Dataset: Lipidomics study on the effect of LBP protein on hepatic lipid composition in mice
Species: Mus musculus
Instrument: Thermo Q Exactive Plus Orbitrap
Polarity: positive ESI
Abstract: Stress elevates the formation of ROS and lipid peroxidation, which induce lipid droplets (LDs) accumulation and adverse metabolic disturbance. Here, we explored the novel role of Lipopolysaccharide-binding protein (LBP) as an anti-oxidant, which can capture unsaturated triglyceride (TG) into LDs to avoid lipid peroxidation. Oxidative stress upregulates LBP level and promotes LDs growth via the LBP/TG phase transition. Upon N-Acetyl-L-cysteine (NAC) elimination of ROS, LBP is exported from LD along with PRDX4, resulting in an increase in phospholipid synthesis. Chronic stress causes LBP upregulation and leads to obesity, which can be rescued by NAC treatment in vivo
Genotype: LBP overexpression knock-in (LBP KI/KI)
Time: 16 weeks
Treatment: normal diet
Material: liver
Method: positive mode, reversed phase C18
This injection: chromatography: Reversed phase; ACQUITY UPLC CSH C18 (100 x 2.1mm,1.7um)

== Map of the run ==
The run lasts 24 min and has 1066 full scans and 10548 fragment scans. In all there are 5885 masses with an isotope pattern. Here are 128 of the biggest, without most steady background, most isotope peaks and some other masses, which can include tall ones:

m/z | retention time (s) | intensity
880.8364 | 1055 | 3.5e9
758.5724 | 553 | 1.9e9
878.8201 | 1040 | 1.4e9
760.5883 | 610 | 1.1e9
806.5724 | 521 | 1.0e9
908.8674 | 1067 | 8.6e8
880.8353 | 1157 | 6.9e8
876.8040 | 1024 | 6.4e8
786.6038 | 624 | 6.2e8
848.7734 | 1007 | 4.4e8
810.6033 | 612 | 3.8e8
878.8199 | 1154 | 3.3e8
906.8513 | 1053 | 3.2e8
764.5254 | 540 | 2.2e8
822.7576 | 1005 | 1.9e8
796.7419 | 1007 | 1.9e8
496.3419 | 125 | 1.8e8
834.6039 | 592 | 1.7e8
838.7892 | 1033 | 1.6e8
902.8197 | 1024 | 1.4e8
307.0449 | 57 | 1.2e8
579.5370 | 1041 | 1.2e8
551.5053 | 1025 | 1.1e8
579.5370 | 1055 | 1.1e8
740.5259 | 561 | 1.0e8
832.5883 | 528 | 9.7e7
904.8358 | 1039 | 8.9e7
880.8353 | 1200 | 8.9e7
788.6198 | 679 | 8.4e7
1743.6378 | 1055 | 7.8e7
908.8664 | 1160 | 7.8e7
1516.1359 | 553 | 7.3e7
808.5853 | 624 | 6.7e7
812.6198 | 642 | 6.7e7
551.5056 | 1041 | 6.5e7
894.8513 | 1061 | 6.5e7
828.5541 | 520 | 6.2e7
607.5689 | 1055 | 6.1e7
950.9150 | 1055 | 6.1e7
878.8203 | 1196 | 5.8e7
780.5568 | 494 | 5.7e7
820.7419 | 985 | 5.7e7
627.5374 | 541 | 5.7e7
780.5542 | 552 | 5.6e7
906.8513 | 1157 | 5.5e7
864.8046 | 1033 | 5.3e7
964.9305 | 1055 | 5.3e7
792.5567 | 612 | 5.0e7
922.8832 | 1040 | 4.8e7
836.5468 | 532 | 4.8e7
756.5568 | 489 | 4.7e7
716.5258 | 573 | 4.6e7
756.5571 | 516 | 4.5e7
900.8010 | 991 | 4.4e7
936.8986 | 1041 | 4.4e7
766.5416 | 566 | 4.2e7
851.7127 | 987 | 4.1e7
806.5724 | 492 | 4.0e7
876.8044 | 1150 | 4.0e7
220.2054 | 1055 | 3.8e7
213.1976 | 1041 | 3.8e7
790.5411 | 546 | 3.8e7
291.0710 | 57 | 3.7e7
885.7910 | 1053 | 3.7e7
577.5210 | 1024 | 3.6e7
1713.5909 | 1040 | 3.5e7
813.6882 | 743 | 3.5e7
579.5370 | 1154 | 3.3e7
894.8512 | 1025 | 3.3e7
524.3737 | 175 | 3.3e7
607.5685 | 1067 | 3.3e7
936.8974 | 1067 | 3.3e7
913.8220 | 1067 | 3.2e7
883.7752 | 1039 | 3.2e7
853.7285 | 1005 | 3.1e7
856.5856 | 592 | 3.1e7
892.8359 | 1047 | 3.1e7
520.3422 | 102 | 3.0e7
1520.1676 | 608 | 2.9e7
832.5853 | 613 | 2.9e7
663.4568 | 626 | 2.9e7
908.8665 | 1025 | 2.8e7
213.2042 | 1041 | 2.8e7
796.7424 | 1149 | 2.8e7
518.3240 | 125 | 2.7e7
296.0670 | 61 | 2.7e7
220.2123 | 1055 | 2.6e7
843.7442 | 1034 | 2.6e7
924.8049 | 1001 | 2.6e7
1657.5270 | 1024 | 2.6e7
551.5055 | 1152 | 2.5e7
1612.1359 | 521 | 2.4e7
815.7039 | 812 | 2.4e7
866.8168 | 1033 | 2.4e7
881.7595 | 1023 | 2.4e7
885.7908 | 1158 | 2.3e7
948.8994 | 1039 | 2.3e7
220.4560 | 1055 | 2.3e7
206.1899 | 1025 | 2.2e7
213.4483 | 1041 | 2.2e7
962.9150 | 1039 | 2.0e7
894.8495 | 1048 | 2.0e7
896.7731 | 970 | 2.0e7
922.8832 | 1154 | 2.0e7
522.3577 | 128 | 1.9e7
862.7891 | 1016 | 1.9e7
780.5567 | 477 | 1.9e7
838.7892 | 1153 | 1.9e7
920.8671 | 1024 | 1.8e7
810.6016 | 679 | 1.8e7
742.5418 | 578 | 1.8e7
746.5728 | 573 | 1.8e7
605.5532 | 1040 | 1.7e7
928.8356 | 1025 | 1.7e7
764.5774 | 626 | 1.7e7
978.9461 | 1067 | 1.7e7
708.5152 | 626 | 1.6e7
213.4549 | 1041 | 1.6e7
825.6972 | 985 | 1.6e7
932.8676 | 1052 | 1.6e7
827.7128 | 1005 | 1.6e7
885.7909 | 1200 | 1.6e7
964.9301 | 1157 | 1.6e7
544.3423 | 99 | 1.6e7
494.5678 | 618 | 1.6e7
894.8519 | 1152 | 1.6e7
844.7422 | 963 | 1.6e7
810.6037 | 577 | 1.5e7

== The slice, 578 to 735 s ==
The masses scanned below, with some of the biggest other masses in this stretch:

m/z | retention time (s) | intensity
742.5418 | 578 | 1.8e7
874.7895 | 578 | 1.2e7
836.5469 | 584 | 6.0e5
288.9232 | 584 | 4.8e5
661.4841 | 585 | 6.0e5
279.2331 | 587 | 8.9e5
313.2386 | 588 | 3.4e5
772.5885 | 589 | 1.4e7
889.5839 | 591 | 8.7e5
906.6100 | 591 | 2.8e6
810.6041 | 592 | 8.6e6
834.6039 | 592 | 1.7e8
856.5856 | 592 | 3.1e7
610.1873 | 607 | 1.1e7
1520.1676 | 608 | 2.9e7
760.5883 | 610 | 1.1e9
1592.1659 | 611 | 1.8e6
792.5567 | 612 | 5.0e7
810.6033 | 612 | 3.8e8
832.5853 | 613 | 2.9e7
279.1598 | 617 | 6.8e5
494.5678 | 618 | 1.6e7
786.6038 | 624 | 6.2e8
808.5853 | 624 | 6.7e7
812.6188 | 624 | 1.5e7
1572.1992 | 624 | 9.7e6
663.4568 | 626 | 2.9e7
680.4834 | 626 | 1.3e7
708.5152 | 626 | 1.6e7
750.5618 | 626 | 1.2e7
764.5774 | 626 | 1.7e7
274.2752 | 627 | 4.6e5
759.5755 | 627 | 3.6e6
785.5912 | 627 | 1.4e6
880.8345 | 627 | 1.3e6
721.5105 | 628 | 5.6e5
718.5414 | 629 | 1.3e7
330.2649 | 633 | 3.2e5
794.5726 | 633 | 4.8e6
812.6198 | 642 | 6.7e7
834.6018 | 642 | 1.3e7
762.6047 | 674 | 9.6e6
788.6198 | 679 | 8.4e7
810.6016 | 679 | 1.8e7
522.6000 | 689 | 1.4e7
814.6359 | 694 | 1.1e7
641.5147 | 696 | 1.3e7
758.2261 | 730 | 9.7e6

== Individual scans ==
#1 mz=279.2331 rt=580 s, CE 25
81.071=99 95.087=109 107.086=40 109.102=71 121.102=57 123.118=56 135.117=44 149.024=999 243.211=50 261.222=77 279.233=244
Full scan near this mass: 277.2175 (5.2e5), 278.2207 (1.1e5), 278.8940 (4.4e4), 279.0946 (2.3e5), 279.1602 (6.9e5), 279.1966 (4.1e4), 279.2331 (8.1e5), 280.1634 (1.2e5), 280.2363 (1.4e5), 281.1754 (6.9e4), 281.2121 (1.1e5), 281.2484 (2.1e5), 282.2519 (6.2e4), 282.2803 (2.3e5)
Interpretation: Composition C18H31O2+; not identified further. The spectrum may be mixed.

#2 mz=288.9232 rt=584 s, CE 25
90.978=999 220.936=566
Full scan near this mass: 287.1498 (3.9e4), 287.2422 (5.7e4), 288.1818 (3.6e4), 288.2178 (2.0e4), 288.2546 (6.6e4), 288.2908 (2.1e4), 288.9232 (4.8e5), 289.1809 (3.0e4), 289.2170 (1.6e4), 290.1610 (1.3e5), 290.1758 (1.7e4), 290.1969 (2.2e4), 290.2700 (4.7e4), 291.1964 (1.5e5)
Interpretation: Reads as inorganic or metal-containing ion. A better scan would help confirm this.

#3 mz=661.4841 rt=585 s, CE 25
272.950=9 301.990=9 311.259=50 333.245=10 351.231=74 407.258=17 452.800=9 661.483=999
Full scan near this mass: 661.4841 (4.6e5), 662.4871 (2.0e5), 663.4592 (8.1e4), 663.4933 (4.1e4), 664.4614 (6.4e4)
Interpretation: Tentative composition C41H66NaO5+.
Peak assignments:
  311.259 C17H36NaO3+
  333.245 C21H33O3+
  351.231 C22H32NaO2+
  407.258 C25H36NaO3+
  661.483 C41H66NaO5+ (precursor)

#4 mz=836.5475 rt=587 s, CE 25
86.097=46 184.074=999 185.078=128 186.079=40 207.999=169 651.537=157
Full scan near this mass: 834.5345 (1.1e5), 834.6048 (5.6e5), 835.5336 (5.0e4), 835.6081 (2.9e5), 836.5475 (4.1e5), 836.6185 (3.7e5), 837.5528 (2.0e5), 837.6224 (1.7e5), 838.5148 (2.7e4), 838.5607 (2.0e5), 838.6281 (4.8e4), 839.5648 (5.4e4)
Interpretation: C46H79NO10P+; most likely C46H78NO10P as [M+H]+. No structure assigned.
Peak assignments:
  86.097 C5H12N+
  184.074 C5H15NO4P+

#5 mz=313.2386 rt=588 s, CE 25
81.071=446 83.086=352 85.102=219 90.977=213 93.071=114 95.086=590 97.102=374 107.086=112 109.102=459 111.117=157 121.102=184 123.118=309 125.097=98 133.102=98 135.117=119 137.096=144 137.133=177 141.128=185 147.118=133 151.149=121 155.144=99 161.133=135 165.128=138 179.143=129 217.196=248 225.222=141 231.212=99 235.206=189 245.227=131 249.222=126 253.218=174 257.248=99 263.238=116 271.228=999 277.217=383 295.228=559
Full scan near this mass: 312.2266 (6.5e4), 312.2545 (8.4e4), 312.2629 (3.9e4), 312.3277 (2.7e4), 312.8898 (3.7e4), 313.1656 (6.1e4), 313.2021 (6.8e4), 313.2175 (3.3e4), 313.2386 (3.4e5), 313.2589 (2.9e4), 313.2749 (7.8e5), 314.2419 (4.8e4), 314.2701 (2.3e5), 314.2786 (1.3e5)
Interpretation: Composition C18H33O4+; not identified further. The spectrum may be mixed.
Peak assignments:
  81.071 C6H9+
  83.086 C6H11+
  85.102 C6H13+
  93.071 C7H9+
  95.086 C7H11+
  97.102 C7H13+
  107.086 C8H11+
  109.102 C8H13+
  111.117 C8H15+
  121.102 C9H13+ (loss of C9H20O4)
  123.118 C9H15+ (loss of C9H18O4)
  125.097 C8H13O+ (loss of C10H20O3)
  133.102 C10H13+
  135.117 C10H15+ (loss of C8H18O4)
  137.096 C9H13O+ (loss of C9H20O3)
  137.133 C10H17+ (loss of C8H16O4)
  141.128 C9H17O+ (loss of C9H16O3)
  147.118 C11H15+
  151.149 C11H19+ (loss of C7H14O4)
  155.144 C10H19O+ (loss of C8H14O3)
  161.133 C12H17+
  165.128 C11H17O+ (loss of C7H16O3)
  225.222 C15H29O+ (loss of C3H4O3)
  231.212 C17H27+
  253.218 C16H29O2+ (loss of C2H4O2)

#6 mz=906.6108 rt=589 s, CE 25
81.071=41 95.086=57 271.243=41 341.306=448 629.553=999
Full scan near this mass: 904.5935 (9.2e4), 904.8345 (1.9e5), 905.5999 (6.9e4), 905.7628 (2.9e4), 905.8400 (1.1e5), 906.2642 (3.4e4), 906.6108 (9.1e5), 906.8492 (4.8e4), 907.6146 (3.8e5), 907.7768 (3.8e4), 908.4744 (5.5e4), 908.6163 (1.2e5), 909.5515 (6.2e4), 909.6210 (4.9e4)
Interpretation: Fragments are those of a phosphatidylinositol. Mass fits PI 38:3, C47H85O13P, as [M+NH4]+.
Peak assignments:
  81.071 C6H9+
  95.086 C7H11+

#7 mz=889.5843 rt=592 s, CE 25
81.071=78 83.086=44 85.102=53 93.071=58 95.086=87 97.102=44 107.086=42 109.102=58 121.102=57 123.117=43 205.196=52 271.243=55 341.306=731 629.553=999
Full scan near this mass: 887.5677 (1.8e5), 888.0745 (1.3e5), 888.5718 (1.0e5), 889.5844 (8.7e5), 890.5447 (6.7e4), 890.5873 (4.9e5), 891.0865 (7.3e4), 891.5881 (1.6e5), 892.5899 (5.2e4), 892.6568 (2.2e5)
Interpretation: Comes out with scan 6, and the two masses fit one molecule, C47H85O13P, as [M+NH4]+ there and [M+H]+ here. A weak lead: PI 38:3, C47H85O13P, [M+H]+.
Peak assignments:
  81.071 C6H9+
  83.086 C6H11+
  85.102 C6H13+
  93.071 C7H9+
  95.086 C7H11+
  97.102 C7H13+
  107.086 C8H11+
  109.102 C8H13+
  121.102 C9H13+
  123.117 C9H15+
  205.196 C15H25+
  271.243 C20H31+
  629.553 C41H73O4+

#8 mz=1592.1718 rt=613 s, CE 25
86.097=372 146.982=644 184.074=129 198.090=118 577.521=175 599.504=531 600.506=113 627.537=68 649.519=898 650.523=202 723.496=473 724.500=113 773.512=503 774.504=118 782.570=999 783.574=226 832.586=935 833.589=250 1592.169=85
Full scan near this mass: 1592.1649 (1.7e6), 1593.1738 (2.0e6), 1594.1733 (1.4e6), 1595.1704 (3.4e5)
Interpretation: Tentative composition C90H165N2O16P2+. Another ion of the same compound would help confirm this. Much of the strong signal is not assigned to this ion.

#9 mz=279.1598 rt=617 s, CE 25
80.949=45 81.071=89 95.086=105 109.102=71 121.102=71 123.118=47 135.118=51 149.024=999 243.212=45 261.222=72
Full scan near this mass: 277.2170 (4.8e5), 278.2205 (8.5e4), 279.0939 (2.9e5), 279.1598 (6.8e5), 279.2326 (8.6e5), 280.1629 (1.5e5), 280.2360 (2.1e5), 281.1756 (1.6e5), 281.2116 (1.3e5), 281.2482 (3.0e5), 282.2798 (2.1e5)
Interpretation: C16H23O4+; most likely C16H22O4 as [M+H]+. No structure assigned. Class: Benzene and substituted derivatives. The spectrum may be mixed.
Ranked candidates for C16H22O4 [M+H]+:
  Dibutyl phthalate, CCCCOC(=O)c1ccccc1C(=O)OCCCC, p=0.12
  not listed, p=0.88
Peak assignments:
  81.071 C6H9+ (loss of C10H14O4)
  95.086 C7H11+ (loss of C9H12O4)
  109.102 C8H13+ (loss of C8H10O4)
  121.102 C9H13+ (loss of C7H10O4)
  123.118 C9H15+ (loss of C7H8O4)
  135.118 C10H15+ (loss of C6H8O4)
  149.024 C8H5O3+ (loss of C8H18O)

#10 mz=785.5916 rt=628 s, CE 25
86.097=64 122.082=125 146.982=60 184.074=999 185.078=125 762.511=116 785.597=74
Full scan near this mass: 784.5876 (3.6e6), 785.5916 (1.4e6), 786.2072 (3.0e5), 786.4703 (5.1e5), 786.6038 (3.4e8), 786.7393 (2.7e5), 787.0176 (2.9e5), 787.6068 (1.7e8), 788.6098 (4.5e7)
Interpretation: Low-mass fragments fit 122.082 C4H12NO3+, 86.097 C5H12N+. No formula scored well. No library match.

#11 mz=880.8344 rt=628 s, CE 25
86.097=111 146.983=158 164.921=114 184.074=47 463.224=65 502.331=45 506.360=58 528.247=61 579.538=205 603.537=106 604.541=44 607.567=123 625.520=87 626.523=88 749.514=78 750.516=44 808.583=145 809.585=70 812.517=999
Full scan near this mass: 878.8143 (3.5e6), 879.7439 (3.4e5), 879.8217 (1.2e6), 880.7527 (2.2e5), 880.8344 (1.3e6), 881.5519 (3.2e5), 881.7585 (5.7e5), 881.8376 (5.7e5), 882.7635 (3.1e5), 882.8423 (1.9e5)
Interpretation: Tentative composition C55H110NO6+. A better scan would help confirm this. Much of the strong signal is not assigned to this ion.

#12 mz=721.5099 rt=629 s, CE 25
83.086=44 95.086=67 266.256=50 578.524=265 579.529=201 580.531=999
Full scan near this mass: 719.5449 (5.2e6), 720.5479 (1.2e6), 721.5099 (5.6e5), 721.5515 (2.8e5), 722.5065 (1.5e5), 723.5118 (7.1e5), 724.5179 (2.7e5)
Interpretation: Tentative composition C44H70N2O4P+. Another ion of the same compound would help confirm this.

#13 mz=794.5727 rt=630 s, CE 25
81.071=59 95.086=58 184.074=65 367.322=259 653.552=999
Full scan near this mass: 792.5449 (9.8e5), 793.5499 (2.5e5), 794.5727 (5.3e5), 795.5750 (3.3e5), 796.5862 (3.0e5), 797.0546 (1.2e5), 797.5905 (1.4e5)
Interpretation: Composition C45H81NO8P+; not identified further.

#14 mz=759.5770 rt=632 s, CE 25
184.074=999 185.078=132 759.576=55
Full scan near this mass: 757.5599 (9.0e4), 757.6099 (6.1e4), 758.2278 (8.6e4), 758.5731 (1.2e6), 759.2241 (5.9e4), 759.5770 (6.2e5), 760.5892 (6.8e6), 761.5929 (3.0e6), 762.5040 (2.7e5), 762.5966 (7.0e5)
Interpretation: Lipid PC 34:2 (C42H80NO8P, [M+H]+); chains and positions are not fixed. The selected precursor is its M+1 isotope peak.

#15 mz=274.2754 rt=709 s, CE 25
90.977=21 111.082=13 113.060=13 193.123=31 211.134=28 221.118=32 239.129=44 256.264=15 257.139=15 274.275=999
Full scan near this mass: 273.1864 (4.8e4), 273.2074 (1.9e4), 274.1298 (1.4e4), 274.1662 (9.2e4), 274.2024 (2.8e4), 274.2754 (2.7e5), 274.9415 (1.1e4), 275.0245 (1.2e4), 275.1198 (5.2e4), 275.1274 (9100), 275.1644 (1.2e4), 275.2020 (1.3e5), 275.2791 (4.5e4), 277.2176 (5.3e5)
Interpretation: Tentative composition C16H36NO2+.

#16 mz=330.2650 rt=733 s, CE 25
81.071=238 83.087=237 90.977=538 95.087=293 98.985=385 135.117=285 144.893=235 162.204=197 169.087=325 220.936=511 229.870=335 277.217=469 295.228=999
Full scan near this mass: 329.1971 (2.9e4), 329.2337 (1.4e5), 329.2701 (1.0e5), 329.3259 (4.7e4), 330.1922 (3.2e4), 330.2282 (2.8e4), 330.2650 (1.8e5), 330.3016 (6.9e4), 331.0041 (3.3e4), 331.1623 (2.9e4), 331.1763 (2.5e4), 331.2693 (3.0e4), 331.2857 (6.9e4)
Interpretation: Composition C18H36NO4+; not identified further.

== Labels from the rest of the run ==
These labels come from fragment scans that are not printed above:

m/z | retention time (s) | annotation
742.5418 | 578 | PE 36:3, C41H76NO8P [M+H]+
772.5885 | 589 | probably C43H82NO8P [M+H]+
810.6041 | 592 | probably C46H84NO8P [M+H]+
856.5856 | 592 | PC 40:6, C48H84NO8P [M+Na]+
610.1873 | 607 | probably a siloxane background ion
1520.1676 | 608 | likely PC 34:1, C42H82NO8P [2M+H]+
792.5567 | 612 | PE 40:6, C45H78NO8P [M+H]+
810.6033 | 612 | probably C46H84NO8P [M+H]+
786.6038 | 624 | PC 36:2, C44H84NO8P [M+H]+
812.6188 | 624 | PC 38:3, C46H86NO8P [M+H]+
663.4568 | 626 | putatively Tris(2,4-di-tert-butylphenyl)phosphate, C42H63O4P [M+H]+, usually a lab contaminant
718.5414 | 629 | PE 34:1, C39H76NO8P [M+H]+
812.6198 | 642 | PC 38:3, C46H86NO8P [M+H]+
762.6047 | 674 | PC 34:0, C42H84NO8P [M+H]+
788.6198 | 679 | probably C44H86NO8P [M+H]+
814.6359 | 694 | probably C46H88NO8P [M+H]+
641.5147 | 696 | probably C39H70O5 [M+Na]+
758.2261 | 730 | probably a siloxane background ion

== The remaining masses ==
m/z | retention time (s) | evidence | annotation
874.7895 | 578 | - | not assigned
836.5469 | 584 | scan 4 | probably C46H78NO10P [M+H]+
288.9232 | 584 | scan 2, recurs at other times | probably an inorganic or metal-containing ion (perhaps background, or a peak's tail)
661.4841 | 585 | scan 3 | tentatively C41H66NaO5+
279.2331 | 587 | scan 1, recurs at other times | probably C18H31O2+ (the spectrum may be mixed) (perhaps background, or a peak's tail)
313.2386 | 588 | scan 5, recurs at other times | C18H33O4+ (the spectrum may be mixed) (perhaps background, or a peak's tail)
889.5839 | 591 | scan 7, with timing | probably [M+H]+ of the molecule that gives 906.6100 (PI 38:3)
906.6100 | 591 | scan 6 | PI 38:3, C47H85O13P [M+NH4]+
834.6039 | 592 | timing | probably [M+H]+ of the molecule that gives 856.5856 (PC 40:6)
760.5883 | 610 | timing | probably [M+H]+ of the molecule that gives 1520.1676 (likely PC 34:1)
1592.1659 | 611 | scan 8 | tentatively C90H165N2O16P2+ (the spectrum may be mixed)
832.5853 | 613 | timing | probably [M+Na]+ of the molecule that gives 810.6033 (C46H84NO8P)
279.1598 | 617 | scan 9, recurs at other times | probably C16H22O4 [M+H]+ (the spectrum may be mixed) (perhaps background, or a peak's tail)
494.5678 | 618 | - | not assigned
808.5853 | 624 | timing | probably [M+Na]+ of the molecule that gives 786.6038 (PC 36:2)
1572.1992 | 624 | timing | probably [2M+H]+ of the molecule that gives 786.6038 (PC 36:2)
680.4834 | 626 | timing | probably [M+NH4]+ of the molecule that gives 663.4568 (putatively Tris(2,4-di-tert-butylphenyl)phosphate), usually a lab contaminant
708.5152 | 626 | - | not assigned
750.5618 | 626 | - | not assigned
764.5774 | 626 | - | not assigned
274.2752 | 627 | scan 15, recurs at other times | tentatively C16H36NO2+ (perhaps background, or a peak's tail)
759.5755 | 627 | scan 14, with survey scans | probably an isotope peak of 758.5728
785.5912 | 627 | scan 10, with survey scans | probably an isotope peak of 784.5872
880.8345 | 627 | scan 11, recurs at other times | tentatively C55H110NO6+ (the spectrum may be mixed) (perhaps background, or a peak's tail)
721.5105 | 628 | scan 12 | tentatively C44H70N2O4P+
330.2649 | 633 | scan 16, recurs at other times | probably C18H36NO4+ (perhaps background, or a peak's tail)
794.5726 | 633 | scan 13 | probably C45H81NO8P+
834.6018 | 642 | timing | probably [M+Na]+ of the molecule that gives 812.6198 (PC 38:3)
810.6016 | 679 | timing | probably [M+Na]+ of the molecule that gives 788.6198 (C44H86NO8P)
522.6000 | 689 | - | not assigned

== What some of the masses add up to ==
- At 591 s, 2 masses probably come from one molecule, PI 38:3 (C47H85O13P): 906.6100 [M+NH4]+ and 889.5839 [M+H]+.
- At 592 s, 2 masses probably come from one molecule, PC 40:6 (C48H84NO8P): 856.5856 [M+Na]+ and 834.6039 [M+H]+.
- At 608 s, 2 masses probably come from one molecule, likely PC 34:1 (C42H82NO8P): 1520.1676 [2M+H]+ and 760.5883 [M+H]+.
- At 612 s, 2 masses probably come from one molecule, C46H84NO8P: 810.6033 [M+H]+ and 832.5853 [M+Na]+.
- At 624 s, 3 masses probably come from one molecule, PC 36:2 (C44H84NO8P): 786.6038 [M+H]+, 808.5853 [M+Na]+ and 1572.1992 [2M+H]+.
- At 626 s, 2 masses probably come from one molecule, putatively Tris(2,4-di-tert-butylphenyl)phosphate (C42H63O4P), usually a lab contaminant: 663.4568 [M+H]+ and 680.4834 [M+NH4]+.
- At 642 s, 2 masses probably come from one molecule, PC 38:3 (C46H86NO8P): 812.6198 [M+H]+ and 834.6018 [M+Na]+.
- At 679 s, 2 masses probably come from one molecule, C44H86NO8P: 788.6198 [M+H]+ and 810.6016 [M+Na]+.